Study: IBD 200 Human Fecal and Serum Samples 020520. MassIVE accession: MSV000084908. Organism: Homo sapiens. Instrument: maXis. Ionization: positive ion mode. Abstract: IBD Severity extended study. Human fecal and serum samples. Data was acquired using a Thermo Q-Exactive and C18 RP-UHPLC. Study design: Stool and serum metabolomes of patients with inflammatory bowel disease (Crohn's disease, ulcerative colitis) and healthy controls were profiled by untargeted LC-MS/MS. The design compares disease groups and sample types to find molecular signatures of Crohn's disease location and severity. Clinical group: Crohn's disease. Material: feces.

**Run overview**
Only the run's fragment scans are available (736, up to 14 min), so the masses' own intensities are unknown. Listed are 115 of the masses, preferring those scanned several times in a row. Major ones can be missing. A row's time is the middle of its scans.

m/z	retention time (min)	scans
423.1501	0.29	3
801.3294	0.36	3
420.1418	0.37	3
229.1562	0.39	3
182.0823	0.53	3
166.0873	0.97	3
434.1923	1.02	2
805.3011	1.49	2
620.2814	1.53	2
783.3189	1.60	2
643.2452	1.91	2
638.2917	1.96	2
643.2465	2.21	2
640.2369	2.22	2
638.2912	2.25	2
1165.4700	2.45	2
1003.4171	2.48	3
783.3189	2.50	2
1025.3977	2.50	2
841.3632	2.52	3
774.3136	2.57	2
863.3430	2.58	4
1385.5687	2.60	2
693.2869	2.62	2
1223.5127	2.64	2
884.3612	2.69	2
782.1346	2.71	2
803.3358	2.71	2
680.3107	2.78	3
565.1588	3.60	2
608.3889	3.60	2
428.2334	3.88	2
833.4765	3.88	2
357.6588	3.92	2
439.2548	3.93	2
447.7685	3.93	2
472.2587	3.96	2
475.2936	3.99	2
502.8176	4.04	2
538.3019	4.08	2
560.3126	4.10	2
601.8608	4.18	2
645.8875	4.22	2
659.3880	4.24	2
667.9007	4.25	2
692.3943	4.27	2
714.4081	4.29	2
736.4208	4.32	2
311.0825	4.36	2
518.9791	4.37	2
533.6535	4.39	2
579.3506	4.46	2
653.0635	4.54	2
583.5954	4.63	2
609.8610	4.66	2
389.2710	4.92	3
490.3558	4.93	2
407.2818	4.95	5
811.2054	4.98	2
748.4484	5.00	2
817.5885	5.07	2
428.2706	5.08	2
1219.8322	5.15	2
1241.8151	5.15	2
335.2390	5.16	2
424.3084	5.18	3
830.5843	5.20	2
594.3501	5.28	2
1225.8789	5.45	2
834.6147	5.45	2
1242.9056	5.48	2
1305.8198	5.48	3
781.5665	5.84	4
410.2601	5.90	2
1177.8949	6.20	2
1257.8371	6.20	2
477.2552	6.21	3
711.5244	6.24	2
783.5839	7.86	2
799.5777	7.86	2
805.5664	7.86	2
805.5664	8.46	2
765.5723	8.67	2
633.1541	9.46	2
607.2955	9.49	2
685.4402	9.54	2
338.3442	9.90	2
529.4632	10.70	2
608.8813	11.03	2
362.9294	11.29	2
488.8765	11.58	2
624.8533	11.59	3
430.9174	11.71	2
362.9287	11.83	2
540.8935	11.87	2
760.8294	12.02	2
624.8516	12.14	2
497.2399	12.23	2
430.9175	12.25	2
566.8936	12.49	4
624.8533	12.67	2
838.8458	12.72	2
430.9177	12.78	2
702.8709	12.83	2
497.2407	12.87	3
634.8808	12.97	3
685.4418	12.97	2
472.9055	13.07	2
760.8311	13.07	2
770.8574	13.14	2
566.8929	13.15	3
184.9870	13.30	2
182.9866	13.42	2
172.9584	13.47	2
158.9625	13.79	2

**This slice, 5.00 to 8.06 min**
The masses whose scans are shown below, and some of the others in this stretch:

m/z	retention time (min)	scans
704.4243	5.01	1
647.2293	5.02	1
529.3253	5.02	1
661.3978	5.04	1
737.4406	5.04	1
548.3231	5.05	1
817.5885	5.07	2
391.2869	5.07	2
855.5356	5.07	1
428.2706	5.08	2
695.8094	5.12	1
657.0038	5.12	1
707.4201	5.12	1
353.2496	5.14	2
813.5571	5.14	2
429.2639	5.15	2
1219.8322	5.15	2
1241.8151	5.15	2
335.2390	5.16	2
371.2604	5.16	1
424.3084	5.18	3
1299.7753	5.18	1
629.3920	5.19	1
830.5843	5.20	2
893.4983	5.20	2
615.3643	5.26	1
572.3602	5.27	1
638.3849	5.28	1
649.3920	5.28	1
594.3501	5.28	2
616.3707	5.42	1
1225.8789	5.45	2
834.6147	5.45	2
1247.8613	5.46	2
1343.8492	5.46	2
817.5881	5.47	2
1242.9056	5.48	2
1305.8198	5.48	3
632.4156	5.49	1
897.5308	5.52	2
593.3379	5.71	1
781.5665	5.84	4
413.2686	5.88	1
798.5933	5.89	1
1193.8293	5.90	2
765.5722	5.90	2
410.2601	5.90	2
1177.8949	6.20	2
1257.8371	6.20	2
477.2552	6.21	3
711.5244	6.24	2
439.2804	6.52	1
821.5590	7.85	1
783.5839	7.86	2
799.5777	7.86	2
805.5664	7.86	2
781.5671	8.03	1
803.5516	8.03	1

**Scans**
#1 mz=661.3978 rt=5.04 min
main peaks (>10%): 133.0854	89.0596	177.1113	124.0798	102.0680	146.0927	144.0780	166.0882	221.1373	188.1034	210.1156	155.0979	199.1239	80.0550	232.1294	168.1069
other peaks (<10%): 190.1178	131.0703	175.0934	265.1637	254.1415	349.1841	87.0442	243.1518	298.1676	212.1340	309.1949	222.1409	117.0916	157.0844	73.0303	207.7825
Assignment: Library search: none. No formula scored well. By mass alone: 146.0927 C5H12N3O2+, 133.0854 C6H13O3+, 131.0703 C6H11O3+, 89.0596 C4H9O2+, 87.0442 C4H7O2+.

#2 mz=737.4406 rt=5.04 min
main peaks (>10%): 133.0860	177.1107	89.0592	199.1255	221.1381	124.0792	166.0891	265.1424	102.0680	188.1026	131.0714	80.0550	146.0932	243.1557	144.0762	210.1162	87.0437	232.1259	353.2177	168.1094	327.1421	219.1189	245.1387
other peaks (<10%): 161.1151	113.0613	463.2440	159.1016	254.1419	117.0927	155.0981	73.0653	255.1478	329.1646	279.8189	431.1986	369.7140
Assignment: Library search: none. No formula scored well. By mass alone: 159.1016 C8H15O3+, 144.0762 C5H10N3O2+, 133.0860 C6H13O3+, 89.0592 C4H9O2+, 87.0437 C4H7O2+.

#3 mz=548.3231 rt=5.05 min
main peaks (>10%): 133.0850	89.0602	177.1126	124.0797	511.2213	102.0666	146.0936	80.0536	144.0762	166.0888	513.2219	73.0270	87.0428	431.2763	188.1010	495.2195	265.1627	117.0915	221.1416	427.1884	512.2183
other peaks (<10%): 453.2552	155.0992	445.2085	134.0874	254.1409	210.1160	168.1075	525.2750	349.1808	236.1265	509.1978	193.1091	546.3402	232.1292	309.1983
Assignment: Best ion formula, uncertain: C28H47NNaO8+. The call may need more than this one scan.

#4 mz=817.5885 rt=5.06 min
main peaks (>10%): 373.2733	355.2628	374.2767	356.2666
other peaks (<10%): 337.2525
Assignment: Fragments: 373.2733 C24H37O3+, 355.2628 C24H35O2+, 337.2525 C24H33O+. The ion is C48H81O10+. Class: Steroids and steroid derivatives.

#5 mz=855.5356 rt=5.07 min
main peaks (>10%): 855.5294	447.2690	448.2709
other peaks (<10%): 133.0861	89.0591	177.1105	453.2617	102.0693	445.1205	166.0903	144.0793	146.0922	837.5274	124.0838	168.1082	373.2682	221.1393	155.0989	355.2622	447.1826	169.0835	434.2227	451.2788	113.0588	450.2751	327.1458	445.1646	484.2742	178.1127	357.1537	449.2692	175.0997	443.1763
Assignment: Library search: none. No formula scored well. By mass alone: 146.0922 C5H12N3O2+, 133.0861 C6H13O3+, 89.0591 C4H9O2+.

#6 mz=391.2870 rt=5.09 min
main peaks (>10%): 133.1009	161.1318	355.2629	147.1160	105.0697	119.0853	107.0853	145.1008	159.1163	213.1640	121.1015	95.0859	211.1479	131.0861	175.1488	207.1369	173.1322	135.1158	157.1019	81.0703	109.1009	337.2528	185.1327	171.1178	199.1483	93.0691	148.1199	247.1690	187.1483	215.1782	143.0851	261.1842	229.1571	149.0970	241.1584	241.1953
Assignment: Assigned product ions: 355.2629 C24H35O2+, 161.1318 C12H17+, 147.1160 C11H15+, 133.1009 C10H13+. The ion is C24H39O4+. Class: Steroids and steroid derivatives.

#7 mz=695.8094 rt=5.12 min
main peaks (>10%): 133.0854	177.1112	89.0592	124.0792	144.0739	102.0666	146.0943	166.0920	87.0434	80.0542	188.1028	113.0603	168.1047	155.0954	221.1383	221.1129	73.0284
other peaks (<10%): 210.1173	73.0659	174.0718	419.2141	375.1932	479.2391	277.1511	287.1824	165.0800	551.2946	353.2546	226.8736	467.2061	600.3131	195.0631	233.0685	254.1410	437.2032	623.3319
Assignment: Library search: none. No formula scored well. By mass alone: 133.0854 C6H13O3+, 102.0666 C3H8N3O+, 89.0592 C4H9O2+, 73.0284 C3H5O2+.

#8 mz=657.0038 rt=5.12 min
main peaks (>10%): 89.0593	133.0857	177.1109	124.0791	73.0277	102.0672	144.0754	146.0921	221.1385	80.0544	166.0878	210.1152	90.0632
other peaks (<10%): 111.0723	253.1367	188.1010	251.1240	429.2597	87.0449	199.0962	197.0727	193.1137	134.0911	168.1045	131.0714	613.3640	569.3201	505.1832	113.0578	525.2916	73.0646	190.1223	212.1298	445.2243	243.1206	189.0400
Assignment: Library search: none. No formula scored well. By mass alone: 146.0921 C5H12N3O2+, 133.0857 C6H13O3+, 89.0593 C4H9O2+, 73.0646 C4H9O+.

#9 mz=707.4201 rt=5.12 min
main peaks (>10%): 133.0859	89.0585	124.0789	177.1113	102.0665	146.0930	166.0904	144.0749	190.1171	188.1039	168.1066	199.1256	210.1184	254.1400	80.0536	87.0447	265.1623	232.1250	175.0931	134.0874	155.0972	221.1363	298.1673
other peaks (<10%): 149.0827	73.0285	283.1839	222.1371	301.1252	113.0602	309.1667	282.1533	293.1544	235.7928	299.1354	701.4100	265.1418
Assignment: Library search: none. No formula scored well. By mass alone: 133.0859 C6H13O3+, 102.0665 C3H8N3O+, 73.0285 C3H5O2+.

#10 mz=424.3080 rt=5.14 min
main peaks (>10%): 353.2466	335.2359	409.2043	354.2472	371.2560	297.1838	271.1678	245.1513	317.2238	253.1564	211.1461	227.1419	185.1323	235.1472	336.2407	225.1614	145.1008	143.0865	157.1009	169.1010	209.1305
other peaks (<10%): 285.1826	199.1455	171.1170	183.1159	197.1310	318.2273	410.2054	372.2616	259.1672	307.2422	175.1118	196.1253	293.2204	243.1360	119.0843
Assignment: Fragments: 353.2466 C24H33O2+, 335.2359 C24H31O+, 227.1419 C16H19O+, 185.1323 C14H17+. Tentatively 7-Ketodeoxycholic acid, CC(CCC(=O)O)C1CCC2C3C(=O)CC4CC(O)CCC4(C)C3CC(O)C12C (C24H38O5, [M+NH4]+).

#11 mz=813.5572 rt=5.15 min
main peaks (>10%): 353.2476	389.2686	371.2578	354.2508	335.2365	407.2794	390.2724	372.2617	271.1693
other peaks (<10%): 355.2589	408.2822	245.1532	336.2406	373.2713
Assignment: Appears at about the same time as scan 10, and the two masses fit one molecule, C24H38O5, as [M+NH4]+ there and [2M+H]+ here. So this ion is probably C48H77O10+.

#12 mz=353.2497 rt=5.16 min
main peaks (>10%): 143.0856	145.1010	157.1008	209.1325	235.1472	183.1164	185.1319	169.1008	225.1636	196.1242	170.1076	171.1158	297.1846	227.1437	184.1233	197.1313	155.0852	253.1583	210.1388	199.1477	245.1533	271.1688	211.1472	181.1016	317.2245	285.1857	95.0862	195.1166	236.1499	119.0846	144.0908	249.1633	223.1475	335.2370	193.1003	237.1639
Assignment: Fragments: 209.1325 C16H17+, 157.1008 C12H13+, 145.1010 C11H13+, 143.0856 C11H11+. The ion is C24H33O2+. May be an in-source fragment.

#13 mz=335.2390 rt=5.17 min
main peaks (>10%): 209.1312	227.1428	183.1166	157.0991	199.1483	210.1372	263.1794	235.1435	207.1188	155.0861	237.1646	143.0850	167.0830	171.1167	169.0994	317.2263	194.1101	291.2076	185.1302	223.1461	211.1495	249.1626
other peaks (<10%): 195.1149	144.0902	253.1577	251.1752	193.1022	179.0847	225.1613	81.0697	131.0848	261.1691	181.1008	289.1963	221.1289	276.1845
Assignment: Assigned product ions: 227.1428 C16H19O+, 209.1312 C16H17+. The ion is C24H31O+. May be an in-source fragment.

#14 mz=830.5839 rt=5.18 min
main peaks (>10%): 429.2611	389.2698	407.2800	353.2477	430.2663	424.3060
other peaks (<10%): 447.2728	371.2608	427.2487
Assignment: Best ion formula, uncertain: C48H80NO10+. This ion alone may not settle the call.

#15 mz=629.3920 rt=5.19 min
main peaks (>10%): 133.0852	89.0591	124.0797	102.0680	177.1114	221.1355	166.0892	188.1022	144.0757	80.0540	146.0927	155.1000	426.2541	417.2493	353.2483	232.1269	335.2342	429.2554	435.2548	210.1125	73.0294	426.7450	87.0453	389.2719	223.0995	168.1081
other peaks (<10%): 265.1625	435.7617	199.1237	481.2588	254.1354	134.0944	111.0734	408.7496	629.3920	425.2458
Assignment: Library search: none. No formula scored well. By mass alone: 146.0927 C5H12N3O2+, 89.0591 C4H9O2+.

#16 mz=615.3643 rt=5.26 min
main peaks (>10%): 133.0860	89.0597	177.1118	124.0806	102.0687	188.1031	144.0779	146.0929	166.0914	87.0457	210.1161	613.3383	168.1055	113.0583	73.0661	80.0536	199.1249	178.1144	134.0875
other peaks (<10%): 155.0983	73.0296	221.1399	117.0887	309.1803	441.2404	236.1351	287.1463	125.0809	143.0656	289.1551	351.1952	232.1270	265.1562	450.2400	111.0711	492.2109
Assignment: Best ion formula, uncertain: C28H55O14+. The call may need more than this one scan.

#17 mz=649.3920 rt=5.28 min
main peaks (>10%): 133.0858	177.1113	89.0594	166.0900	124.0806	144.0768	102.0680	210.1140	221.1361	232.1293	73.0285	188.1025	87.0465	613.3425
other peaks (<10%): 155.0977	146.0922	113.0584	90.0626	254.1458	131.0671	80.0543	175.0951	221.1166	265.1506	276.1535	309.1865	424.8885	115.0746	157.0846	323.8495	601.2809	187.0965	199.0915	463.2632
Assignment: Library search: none. No formula scored well. By mass alone: 146.0922 C5H12N3O2+, 144.0768 C5H10N3O2+, 133.0858 C6H13O3+, 89.0594 C4H9O2+, 73.0285 C3H5O2+.

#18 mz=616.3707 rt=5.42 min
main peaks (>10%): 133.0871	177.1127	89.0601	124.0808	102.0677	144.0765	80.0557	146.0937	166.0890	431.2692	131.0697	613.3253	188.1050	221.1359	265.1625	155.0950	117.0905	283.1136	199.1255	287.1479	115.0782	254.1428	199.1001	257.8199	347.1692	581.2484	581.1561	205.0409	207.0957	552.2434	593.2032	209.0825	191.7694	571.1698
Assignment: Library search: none. No formula scored well. By mass alone: 144.0765 C5H10N3O2+, 131.0697 C6H11O3+, 117.0905 C6H13O2+, 89.0601 C4H9O2+.

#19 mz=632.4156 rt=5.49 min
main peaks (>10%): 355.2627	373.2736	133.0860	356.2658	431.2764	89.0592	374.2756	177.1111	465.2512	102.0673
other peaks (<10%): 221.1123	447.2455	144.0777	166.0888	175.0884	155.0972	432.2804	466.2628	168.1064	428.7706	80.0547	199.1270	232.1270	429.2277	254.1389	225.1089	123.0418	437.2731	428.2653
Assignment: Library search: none. No formula scored well. By mass alone: 133.0860 C6H13O3+, 89.0592 C4H9O2+.

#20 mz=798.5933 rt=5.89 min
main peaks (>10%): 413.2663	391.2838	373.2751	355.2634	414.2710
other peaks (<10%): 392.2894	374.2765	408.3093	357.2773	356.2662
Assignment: The ion is C48H80NO8+. This ion alone may not settle the call.

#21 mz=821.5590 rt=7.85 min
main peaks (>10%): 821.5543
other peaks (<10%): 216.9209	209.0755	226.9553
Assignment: Best ion formula, uncertain: C48H78NaO9+. This ion alone may not settle the call.

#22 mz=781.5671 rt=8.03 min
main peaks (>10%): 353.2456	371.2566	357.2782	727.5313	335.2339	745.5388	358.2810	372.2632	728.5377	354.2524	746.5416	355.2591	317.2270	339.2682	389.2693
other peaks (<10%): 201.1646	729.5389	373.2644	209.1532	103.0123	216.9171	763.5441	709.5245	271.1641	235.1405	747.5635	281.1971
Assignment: Peaks explained: 371.2566 C24H35O3+, 357.2782 C24H37O2+. C48H77O8+; most likely C48H76O8 as [M+H]+. No structure assigned.

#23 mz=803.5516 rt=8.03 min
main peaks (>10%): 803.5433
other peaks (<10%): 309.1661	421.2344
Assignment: Elutes with scan 22, and together they fit one molecule, C48H76O8, as [M+H]+ there and [M+Na]+ here. That would make the ion C48H76NaO8+.

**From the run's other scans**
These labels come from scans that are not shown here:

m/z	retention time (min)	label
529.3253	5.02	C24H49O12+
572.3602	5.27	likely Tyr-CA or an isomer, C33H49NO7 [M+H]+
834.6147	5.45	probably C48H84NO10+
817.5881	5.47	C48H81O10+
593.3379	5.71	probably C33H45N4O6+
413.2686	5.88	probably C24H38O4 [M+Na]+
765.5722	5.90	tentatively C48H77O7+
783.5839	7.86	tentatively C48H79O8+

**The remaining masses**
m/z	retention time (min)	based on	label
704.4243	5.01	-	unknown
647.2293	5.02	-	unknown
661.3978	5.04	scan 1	unknown
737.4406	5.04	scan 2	unknown
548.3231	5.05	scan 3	tentatively C28H47NNaO8+
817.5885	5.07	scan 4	C48H81O10+
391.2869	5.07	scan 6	C24H39O4+
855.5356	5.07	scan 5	unknown
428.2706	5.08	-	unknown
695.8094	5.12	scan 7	unknown
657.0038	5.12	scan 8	unknown
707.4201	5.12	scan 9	unknown
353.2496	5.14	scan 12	C24H33O2+
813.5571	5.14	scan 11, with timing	probably [2M+H]+ of the molecule that gives 424.3084 (tentatively 7-Ketodeoxycholic acid)
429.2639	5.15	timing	probably [M+Na]+ of the molecule that gives 424.3084 (tentatively 7-Ketodeoxycholic acid)
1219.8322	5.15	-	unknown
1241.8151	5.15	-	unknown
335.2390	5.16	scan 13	C24H31O+
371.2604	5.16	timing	probably [M+H-2H2O]+ of the molecule that gives 424.3084 (tentatively 7-Ketodeoxycholic acid)
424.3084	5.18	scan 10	tentatively 7-Ketodeoxycholic acid, C24H38O5 [M+NH4]+
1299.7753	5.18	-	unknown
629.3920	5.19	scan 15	unknown
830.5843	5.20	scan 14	tentatively C48H80NO10+
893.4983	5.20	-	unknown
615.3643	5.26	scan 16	tentatively C28H55O14+
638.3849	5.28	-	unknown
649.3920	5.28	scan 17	unknown
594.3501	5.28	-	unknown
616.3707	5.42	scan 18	unknown
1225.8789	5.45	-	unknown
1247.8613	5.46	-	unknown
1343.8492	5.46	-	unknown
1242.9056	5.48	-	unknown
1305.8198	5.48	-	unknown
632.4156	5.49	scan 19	unknown
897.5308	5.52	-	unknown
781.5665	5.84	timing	probably [2M+H]+ of the molecule that gives 413.2686 (C24H38O4)
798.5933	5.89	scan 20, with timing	probably [2M+NH4]+ of the molecule that gives 413.2686 (C24H38O4)
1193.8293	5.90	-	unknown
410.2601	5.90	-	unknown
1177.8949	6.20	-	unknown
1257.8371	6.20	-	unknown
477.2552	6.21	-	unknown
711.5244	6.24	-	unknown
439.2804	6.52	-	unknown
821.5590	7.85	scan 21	tentatively C48H78NaO9+
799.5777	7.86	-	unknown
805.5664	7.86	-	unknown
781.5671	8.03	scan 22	probably C48H76O8 [M+H]+
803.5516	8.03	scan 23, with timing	probably [M+Na]+ of the molecule that gives 781.5671 (C48H76O8)

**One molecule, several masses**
- At 5.18 min, 4 masses probably come from one molecule, tentatively 7-Ketodeoxycholic acid (C24H38O5): 424.3084 [M+NH4]+, 429.2639 [M+Na]+, 371.2604 [M+H-2H2O]+ and 813.5571 [2M+H]+.
- At 5.88 min, 3 masses probably come from one molecule, C24H38O4: 413.2686 [M+Na]+, 781.5665 [2M+H]+ and 798.5933 [2M+NH4]+.
- At 8.03 min, 2 masses probably come from one molecule, C48H76O8: 781.5671 [M+H]+ and 803.5516 [M+Na]+.